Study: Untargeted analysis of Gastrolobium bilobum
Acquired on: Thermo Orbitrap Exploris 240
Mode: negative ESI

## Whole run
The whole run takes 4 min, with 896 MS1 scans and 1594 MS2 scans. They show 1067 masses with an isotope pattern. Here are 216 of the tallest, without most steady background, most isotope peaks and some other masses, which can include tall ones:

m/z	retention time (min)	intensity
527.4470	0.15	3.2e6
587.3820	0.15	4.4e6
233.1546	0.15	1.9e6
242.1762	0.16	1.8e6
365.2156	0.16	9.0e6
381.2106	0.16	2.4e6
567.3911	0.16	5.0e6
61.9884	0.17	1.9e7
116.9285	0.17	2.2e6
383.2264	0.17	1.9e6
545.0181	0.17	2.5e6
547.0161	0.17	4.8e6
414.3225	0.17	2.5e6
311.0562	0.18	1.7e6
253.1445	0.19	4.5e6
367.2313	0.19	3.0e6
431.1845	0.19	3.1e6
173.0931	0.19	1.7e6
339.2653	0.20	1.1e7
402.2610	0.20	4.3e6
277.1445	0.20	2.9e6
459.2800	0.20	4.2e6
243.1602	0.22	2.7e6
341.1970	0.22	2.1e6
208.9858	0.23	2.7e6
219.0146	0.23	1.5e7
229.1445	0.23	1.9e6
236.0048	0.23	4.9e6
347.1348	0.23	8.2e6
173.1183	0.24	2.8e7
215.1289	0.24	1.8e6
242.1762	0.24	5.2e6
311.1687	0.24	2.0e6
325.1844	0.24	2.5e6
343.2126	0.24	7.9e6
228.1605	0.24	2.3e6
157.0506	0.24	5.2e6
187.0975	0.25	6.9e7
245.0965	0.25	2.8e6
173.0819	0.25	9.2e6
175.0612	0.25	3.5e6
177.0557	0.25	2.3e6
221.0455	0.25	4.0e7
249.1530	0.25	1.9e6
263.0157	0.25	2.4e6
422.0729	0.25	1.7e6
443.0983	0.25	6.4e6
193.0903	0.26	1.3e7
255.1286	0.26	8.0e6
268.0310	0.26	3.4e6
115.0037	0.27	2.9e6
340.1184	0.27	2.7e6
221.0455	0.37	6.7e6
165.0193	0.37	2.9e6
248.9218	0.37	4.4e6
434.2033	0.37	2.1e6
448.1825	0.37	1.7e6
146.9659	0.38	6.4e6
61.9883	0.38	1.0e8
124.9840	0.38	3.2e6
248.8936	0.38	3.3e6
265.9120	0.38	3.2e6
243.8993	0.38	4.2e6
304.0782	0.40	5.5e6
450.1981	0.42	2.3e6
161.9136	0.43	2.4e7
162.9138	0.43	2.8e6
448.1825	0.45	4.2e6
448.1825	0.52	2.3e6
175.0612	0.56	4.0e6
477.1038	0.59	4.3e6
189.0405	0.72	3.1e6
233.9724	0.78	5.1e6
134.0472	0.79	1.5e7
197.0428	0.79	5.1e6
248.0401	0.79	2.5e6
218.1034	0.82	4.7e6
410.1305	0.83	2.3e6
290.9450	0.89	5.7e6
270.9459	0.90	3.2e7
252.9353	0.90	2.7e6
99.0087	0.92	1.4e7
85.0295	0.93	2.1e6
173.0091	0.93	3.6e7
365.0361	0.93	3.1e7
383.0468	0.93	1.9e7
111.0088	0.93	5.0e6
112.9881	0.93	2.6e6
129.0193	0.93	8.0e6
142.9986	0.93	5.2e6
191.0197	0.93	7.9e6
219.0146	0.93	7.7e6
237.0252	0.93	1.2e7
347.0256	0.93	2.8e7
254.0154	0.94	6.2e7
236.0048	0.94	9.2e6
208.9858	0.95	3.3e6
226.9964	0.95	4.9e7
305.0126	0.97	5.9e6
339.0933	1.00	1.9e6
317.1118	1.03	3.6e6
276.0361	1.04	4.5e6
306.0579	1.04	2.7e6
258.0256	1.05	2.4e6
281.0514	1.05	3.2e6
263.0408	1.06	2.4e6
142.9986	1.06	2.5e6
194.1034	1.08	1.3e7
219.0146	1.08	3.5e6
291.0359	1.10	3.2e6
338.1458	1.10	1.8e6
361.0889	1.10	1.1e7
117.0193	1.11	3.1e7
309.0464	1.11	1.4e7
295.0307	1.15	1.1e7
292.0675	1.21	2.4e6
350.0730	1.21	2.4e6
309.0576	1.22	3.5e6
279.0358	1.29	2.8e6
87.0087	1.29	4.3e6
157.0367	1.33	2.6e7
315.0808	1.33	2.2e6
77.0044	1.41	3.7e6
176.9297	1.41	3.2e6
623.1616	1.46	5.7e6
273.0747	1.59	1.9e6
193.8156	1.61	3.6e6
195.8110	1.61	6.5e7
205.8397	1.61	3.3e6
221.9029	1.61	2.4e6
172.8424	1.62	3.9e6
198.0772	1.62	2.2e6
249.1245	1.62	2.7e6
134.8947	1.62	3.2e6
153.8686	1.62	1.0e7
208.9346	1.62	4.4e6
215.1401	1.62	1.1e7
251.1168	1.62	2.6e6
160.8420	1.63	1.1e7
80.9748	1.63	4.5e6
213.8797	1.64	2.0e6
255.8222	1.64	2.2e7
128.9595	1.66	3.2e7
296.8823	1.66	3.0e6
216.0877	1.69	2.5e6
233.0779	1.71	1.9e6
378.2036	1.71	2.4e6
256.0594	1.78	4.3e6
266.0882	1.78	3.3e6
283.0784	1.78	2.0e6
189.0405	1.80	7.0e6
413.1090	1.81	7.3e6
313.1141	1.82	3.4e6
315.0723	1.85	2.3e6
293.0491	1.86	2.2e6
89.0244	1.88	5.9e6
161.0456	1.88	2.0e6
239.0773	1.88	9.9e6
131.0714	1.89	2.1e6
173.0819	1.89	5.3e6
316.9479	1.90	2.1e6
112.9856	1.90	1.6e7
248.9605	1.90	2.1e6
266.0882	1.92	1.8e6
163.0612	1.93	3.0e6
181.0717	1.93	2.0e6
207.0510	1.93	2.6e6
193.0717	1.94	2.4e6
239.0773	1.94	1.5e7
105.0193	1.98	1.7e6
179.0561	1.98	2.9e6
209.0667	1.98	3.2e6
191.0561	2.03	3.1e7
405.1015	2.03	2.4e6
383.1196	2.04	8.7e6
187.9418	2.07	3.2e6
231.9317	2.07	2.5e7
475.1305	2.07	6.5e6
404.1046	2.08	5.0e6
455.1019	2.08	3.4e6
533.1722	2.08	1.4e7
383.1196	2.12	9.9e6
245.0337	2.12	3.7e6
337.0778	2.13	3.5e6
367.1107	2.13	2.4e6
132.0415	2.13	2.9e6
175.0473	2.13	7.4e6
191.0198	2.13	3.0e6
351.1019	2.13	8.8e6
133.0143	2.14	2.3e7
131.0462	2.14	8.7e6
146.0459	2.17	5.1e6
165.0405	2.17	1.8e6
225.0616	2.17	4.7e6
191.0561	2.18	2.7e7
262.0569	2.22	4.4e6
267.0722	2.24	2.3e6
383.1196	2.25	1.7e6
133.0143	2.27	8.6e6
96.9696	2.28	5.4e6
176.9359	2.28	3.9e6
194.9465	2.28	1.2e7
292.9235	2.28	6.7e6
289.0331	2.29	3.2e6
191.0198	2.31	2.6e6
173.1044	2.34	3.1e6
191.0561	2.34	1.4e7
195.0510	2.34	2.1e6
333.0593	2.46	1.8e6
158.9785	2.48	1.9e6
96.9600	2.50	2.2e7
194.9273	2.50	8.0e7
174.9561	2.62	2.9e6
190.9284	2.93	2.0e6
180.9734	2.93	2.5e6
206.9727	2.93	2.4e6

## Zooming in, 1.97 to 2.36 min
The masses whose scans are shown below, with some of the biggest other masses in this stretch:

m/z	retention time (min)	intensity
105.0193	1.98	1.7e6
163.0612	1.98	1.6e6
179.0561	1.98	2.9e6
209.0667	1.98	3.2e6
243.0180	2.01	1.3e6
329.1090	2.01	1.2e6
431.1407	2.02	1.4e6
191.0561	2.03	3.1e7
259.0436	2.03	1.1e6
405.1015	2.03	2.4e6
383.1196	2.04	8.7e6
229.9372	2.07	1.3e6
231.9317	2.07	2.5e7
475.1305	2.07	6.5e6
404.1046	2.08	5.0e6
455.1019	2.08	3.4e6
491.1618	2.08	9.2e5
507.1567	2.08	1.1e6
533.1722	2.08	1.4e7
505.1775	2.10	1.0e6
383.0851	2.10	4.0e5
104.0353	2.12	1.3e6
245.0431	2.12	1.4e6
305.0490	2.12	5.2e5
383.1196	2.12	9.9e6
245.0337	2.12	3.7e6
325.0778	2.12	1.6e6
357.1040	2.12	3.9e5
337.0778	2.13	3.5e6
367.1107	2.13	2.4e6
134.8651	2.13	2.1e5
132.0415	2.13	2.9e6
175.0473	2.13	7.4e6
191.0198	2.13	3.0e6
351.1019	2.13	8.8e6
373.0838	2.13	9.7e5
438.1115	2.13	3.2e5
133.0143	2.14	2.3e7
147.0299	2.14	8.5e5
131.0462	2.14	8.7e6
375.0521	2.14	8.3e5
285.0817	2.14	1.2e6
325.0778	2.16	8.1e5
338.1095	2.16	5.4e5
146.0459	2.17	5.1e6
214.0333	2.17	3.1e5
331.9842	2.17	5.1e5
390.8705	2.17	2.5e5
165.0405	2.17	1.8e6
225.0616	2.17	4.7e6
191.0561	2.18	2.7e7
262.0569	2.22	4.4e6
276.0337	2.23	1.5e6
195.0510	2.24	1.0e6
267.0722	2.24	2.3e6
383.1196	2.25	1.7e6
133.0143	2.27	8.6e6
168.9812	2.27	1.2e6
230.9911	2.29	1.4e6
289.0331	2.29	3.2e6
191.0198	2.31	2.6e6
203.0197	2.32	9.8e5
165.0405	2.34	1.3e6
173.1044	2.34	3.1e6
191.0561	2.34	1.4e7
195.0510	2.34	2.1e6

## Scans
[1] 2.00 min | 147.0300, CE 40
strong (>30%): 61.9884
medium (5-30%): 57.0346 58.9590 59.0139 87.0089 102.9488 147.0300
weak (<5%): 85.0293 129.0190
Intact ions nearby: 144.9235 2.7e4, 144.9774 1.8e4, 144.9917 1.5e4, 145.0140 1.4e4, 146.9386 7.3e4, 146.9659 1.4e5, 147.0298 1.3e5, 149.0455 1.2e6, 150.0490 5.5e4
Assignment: The ion is C5H7O5-. Much of the strong signal is not assigned to this ion. The spectrum may be mixed.

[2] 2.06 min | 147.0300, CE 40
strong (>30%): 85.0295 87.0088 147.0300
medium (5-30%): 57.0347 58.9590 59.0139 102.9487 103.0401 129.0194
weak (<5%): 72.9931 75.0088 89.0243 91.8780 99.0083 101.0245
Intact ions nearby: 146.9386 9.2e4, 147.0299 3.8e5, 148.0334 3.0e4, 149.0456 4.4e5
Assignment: The ion is C5H7O5-. Estimated probability 1.00.
Assigned peaks:
- 147.0300 precursor
- 129.0194 C5H5O4- (loss of H2O)
- 103.0401 C4H7O3- (loss of CO2)
- 101.0245 C4H5O3- (loss of CH2O2)
- 99.0083 C4H3O3- (loss of CH4O2)
- 87.0088 C3H3O3- (loss of C2H4O2)
- 85.0295 C4H5O2- (loss of CH2O3)
- 75.0088 C2H3O3- (loss of C3H4O2)
- 72.9931 C2HO3- (loss of C3H6O2)
- 59.0139 C2H3O2- (loss of C3H4O3)
- 57.0347 C3H5O- (loss of C2H2O4)

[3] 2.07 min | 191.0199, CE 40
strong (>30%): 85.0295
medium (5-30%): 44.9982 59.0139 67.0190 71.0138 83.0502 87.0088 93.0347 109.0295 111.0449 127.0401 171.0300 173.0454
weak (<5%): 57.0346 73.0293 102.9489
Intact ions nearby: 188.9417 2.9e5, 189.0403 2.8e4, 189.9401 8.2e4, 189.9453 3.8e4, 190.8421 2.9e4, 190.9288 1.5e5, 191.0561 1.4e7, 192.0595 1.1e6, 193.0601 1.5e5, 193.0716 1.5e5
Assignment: C6H8O7, seen as [M-H]-; assigned to Citric acid, O=C(O)CC(O)(CC(=O)O)C(=O)O. Estimated probability 0.91. Class: Carboxylic acids and derivatives.
Assigned peaks:
- 87.0088 C3H3O3-
- 85.0295 C4H5O2-
- 73.0293 C3H5O2-
- 71.0138 C3H3O2-
- 67.0190 C4H3O-
- 59.0139 C2H3O2- acetate or sugar cross-ring ion
- 57.0346 C3H5O-
- 44.9982 CHO2-
Ranked candidates for C6H8O7 [M-H]-:
- Citric acid, O=C(O)CC(O)(CC(=O)O)C(=O)O: 0.91
- not listed: 0.09

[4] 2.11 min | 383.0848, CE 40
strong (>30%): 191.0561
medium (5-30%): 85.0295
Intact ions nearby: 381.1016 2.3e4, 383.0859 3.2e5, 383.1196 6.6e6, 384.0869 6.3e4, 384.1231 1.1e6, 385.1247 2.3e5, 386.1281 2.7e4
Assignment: Best ion formula, uncertain: C13H19O13-. Estimated probability 0.65. The spectrum may be mixed.
Assigned peaks:
- 191.0561 C7H11O6-
- 85.0295 C4H5O2-

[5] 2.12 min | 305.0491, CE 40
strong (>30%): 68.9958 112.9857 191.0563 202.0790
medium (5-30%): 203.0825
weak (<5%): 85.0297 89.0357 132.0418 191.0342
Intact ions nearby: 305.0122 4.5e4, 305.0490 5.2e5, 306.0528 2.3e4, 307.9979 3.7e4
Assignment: The ion is C9H12F3O8-. Another ion of the same compound would help confirm this. Estimated probability 0.98.
Assigned peaks:
- 191.0563 C7H11O6-
- 112.9857 C2F3O2-
- 85.0297 C4H5O2-
- 68.9958 CF3-

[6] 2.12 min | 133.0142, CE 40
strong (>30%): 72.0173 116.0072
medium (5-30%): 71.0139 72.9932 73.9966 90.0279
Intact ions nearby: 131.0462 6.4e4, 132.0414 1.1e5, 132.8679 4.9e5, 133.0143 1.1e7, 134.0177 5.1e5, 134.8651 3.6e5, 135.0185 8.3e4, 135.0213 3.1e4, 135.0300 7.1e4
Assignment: The ion is C4H5O5-. Much of the strong signal is not assigned to this ion.

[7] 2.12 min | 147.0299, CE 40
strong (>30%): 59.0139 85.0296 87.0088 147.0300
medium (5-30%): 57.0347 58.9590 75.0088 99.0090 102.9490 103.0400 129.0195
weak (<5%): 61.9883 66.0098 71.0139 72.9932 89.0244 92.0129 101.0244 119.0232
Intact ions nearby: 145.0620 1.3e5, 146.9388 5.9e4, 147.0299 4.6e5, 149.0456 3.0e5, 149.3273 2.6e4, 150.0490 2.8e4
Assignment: The ion is C5H7O5-. Estimated probability 1.00.
Assigned peaks:
- 147.0300 precursor
- 129.0195 C5H5O4- (loss of H2O)
- 103.0400 C4H7O3- (loss of CO2)
- 101.0244 C4H5O3- (loss of CH2O2)
- 99.0090 C4H3O3- (loss of CH4O2)
- 89.0244 C3H5O3- (loss of C2H2O2)
- 87.0088 C3H3O3- (loss of C2H4O2)
- 85.0296 C4H5O2- (loss of CH2O3)
- 75.0088 C2H3O3- (loss of C3H4O2)
- 72.9932 C2HO3- (loss of C3H6O2)
- 71.0139 C3H3O2- (loss of C2H4O3)
- 59.0139 C2H3O2- (loss of C3H4O3)
- 57.0347 C3H5O- (loss of C2H2O4)

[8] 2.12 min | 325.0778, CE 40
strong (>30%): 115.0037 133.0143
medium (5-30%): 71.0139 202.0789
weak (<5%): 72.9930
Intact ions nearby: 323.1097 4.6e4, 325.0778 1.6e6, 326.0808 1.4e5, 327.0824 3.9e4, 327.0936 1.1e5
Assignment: Ion C11H17O11-, likely [M-H]- of C11H18O11; structure open. Estimated probability 0.92.
Assigned peaks:
- 133.0143 C4H5O5-
- 115.0037 C4H3O4-
- 71.0139 C3H3O2-

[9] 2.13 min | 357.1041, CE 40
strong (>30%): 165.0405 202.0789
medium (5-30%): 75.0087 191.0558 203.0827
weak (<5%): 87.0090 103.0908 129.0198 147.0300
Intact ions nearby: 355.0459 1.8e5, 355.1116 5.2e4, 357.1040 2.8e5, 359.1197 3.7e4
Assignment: The ion is C12H21O12-. Estimated probability 0.99.
Assigned peaks:
- 191.0558 C7H11O6-
- 165.0405 C5H9O6-
- 75.0087 C2H3O3-

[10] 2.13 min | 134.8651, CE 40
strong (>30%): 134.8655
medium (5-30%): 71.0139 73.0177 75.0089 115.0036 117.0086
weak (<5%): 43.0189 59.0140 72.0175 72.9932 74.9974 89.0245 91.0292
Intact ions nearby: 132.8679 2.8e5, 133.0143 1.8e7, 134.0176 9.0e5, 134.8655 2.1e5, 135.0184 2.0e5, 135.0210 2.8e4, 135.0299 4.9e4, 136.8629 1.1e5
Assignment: No annotation. The spectrum may be mixed.

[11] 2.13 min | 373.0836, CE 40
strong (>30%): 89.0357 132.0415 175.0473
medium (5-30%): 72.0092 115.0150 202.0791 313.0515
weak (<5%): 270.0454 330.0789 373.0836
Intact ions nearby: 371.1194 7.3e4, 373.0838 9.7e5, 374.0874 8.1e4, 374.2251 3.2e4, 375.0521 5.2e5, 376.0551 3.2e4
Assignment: The ion is C8H14N8NaO8-. Another ion of the same compound would help confirm this. Estimated probability 0.97.
Assigned peaks:
- 373.0836 precursor
- 330.0789 C7H13N7NaO7- (loss of HNCO)
- 313.0515 C7H10N6NaO7- (loss of CH4N2O)
- 270.0454 C6H9N5NaO6-
- 175.0473 C4H7N4O4-
- 132.0415 C3H6N3O3-
- 115.0150 C3H3N2O3-
- 89.0357 C2H5N2O2-
- 72.0092 C2H2NO2-

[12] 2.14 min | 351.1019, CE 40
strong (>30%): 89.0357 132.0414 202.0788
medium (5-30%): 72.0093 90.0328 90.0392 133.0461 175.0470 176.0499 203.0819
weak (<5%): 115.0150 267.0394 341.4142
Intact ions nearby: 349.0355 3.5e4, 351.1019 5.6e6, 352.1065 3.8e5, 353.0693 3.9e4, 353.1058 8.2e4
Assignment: The ion is C8H15N8O8-. Estimated probability 0.98. Class: Carboxylic acids and derivatives. Another ion of the same compound would help confirm this.
Assigned peaks:
- 175.0470 C4H7N4O4-
- 132.0414 C3H6N3O3-
- 115.0150 C3H3N2O3-
- 89.0357 C2H5N2O2-
- 72.0093 C2H2NO2-

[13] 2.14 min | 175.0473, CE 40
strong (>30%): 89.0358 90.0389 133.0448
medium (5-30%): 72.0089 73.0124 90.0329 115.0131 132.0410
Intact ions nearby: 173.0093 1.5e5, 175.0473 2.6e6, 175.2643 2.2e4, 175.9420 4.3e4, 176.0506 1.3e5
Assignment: Appears at about the same time as scan 12, whose fragments include this mass, so it may be a piece formed before the scan. Going by this scan only: [M-H]- of C4H8N4O4; best candidate, uncertain: Allantoic acid, NC(=O)NC(NC(N)=O)C(=O)O. Estimated probability 0.66. Class: Carboxylic acids and derivatives.
Assigned peaks:
- 132.0410 C3H6N3O3- (loss of HNCO)
- 89.0358 C2H5N2O2- (loss of C2H2N2O2)
- 72.0089 C2H2NO2-
Ranked candidates for C4H8N4O4 [M-H]-:
- Allantoic acid, NC(=O)NC(NC(N)=O)C(=O)O: 0.66
- not listed: 0.34

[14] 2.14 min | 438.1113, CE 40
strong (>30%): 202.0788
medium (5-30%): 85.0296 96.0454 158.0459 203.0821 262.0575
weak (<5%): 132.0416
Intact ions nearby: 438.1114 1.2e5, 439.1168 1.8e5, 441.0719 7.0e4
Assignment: Not annotated.

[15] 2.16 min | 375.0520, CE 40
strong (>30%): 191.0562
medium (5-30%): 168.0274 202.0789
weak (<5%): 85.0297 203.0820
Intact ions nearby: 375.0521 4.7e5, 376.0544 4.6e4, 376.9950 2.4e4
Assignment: Formula candidates: C13H17N2O7P2-, score 0.20.

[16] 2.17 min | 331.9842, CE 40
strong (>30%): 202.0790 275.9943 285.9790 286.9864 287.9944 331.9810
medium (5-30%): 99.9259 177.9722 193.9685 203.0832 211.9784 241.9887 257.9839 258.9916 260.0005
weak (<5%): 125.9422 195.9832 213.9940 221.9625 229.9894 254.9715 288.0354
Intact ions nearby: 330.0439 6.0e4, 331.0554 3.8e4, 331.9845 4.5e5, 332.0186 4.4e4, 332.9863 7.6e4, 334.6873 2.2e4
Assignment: Mass differences fit CO2 to 287.9944, CH2O2 to 285.9790, C2H2O3 to 257.9839.

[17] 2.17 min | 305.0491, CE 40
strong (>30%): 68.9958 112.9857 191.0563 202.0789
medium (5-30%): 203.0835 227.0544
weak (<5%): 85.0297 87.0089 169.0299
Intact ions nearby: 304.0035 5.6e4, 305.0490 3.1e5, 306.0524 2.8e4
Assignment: The ion is C9H12F3O8-. Another ion of the same compound would help confirm this. Estimated probability 0.98.
Assigned peaks:
- 227.0544 C8H10F3O4- (loss of CH2O4)
- 191.0563 C7H11O6-
- 112.9857 C2F3O2-
- 68.9958 CF3-

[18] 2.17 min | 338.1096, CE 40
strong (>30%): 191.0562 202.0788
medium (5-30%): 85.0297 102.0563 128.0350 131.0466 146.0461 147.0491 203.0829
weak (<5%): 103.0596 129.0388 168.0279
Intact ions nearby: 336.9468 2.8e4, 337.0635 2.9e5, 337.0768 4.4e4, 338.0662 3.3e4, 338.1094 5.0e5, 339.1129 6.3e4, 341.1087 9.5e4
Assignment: Not annotated.

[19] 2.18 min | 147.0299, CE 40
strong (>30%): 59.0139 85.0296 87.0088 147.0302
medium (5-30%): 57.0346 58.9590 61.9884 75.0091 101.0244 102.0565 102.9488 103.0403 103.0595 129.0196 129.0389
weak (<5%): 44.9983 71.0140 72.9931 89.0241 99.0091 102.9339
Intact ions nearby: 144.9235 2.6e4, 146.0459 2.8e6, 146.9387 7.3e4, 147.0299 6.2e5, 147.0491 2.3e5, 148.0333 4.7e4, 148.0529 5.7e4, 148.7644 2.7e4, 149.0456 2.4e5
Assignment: The ion is C5H7O5-. Estimated probability 1.00.
Assigned peaks:
- 147.0302 precursor
- 129.0196 C5H5O4- (loss of H2O)
- 103.0403 C4H7O3- (loss of CO2)
- 101.0244 C4H5O3- (loss of CH2O2)
- 99.0091 C4H3O3- (loss of CH4O2)
- 89.0241 C3H5O3- (loss of C2H2O2)
- 87.0088 C3H3O3- (loss of C2H4O2)
- 85.0296 C4H5O2- (loss of CH2O3)
- 75.0091 C2H3O3- (loss of C3H4O2)
- 72.9931 C2HO3- (loss of C3H6O2)
- 71.0140 C3H3O2- (loss of C2H4O3)
- 59.0139 C2H3O2- (loss of C3H4O3)
- 57.0346 C3H5O- (loss of C2H2O4)
- 44.9983 CHO2-

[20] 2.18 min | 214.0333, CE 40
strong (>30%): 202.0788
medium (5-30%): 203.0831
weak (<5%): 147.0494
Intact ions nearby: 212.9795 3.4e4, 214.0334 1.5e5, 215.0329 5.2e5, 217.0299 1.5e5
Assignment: Best ion formula, uncertain: C6H9NNaO6-. Another ion of the same compound would help confirm this. Much of the strong signal is not assigned to this ion.

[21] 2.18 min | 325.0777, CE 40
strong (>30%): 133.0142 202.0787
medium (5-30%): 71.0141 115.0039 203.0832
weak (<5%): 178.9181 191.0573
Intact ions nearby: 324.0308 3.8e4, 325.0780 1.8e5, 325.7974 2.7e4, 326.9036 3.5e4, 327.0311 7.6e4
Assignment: The ion is C11H17O11-. A better scan would help confirm this. Much of the strong signal is not assigned to this ion.

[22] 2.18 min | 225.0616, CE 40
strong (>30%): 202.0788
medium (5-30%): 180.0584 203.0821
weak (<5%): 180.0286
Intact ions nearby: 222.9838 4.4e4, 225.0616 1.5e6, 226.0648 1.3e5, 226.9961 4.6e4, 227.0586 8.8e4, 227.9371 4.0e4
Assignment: Best ion formula, uncertain: C7H13O8-. Much of the strong signal is not assigned to this ion.

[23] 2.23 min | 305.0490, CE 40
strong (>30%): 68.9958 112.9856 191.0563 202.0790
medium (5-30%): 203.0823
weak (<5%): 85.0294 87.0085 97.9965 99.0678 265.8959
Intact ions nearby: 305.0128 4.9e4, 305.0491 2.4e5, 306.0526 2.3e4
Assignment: The ion is C9H12F3O8-. Another ion of the same compound would help confirm this. Estimated probability 0.98.
Assigned peaks:
- 191.0563 C7H11O6-
- 112.9856 C2F3O2-
- 87.0085 C3H3O3-
- 68.9958 CF3-

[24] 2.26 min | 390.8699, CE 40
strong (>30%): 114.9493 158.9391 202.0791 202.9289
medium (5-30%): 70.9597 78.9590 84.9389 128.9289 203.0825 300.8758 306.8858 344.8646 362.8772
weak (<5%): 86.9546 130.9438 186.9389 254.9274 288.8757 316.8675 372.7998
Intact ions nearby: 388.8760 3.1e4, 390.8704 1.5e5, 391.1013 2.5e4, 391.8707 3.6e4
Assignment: Reads as inorganic or metal-containing ion. Estimated probability 0.80.

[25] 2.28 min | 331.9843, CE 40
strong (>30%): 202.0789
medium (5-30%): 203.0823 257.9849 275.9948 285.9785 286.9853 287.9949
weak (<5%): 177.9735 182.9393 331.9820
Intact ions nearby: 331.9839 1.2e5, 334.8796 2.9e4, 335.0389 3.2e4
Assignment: Mass differences fit CO2 to 287.9949, CH2O2 to 285.9785, C2H2O3 to 257.9849.

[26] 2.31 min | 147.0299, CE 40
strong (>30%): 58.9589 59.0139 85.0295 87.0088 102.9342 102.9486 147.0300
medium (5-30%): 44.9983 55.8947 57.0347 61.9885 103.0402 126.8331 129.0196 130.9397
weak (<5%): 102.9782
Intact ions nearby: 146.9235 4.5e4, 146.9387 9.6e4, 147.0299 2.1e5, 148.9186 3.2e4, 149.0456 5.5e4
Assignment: The ion is C5H7O5-. A better scan would help confirm this. Estimated probability 0.98.
Assigned peaks:
- 147.0300 precursor
- 129.0196 C5H5O4- (loss of H2O)
- 103.0402 C4H7O3- (loss of CO2)
- 87.0088 C3H3O3- (loss of C2H4O2)
- 85.0295 C4H5O2- (loss of CH2O3)
- 59.0139 C2H3O2- (loss of C3H4O3)
- 57.0347 C3H5O- (loss of C2H2O4)
- 44.9983 CHO2-

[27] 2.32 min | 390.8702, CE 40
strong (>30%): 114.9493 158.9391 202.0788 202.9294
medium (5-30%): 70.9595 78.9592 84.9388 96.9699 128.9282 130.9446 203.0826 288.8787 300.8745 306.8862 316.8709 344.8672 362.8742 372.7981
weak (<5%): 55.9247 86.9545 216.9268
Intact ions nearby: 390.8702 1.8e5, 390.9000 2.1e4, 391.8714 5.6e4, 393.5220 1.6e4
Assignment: Reads as inorganic or metal-containing ion. Estimated probability 0.80.

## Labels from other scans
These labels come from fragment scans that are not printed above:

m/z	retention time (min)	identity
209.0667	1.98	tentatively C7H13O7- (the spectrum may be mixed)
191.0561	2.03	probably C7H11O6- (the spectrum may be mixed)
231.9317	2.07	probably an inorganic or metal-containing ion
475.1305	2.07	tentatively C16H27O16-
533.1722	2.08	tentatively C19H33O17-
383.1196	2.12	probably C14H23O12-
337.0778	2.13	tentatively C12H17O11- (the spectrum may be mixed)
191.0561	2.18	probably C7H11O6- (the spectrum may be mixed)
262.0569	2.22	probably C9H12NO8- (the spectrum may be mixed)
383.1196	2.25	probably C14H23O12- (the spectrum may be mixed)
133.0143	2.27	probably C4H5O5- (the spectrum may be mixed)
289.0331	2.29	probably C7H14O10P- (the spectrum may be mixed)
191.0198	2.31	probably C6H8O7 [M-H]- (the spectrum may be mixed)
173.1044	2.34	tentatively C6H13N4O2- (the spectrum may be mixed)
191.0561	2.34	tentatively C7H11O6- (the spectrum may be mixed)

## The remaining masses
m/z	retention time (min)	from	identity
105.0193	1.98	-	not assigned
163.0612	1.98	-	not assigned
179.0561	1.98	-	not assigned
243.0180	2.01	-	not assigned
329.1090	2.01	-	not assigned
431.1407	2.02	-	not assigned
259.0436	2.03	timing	probably [M-H+HCOONa]- of the molecule that gives 191.0561 (C7H12O6)
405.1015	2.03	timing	probably [2M+Na-2H]- of the molecule that gives 191.0561 (C7H12O6)
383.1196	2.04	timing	probably [2M-H]- of the molecule that gives 191.0561 (C7H12O6)
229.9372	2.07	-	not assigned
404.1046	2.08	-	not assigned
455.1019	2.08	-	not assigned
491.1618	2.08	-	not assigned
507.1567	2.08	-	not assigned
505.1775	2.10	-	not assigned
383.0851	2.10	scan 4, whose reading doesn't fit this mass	not assigned
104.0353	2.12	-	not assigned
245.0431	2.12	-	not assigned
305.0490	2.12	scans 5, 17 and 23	probably C9H12F3O8-
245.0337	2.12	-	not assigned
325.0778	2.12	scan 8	probably C11H18O11 [M-H]-
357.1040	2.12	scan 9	C12H21O12-
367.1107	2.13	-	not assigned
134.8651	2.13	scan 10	not assigned
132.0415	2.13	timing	probably an in-source fragment of the molecule that gives 175.0473 (tentatively Allantoic acid)
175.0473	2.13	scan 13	tentatively Allantoic acid, C4H8N4O4 [M-H]-
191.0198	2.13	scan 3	Citric acid, C6H8O7 [M-H]-
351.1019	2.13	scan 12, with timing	probably [2M-H]- of the molecule that gives 175.0473 (tentatively Allantoic acid)
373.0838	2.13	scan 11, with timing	probably [2M+Na-2H]- of the molecule that gives 175.0473 (tentatively Allantoic acid)
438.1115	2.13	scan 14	not assigned
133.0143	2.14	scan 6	probably C4H5O5- (the spectrum may be mixed)
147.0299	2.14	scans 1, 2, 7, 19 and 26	probably C5H7O5- (the spectrum may be mixed)
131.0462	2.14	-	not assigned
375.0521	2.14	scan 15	not assigned
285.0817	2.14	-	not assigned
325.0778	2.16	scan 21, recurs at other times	probably C11H17O11- (the spectrum may be mixed) (perhaps background, or a peak's tail)
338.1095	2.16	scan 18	not assigned
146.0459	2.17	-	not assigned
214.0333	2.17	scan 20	tentatively C6H9NNaO6- (the spectrum may be mixed)
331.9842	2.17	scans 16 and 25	not assigned
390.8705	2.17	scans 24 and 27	probably an inorganic or metal-containing ion
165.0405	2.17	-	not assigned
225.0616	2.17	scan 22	tentatively C7H13O8- (the spectrum may be mixed)
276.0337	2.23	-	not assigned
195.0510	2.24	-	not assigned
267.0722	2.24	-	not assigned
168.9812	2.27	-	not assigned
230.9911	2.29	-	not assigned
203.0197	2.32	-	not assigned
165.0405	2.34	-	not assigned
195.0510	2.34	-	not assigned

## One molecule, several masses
- At 2.03 min, 4 masses probably come from one molecule, C7H12O6: 191.0561 [M-H]-, 259.0436 [M-H+HCOONa]-, 383.1196 [2M-H]- and 405.1015 [2M+Na-2H]-.
- At 2.13 min, 4 masses probably come from one molecule, tentatively Allantoic acid (C4H8N4O4): 175.0473 [M-H]-, 351.1019 [2M-H]-, 373.0838 [2M+Na-2H]- and 132.0415 fragment.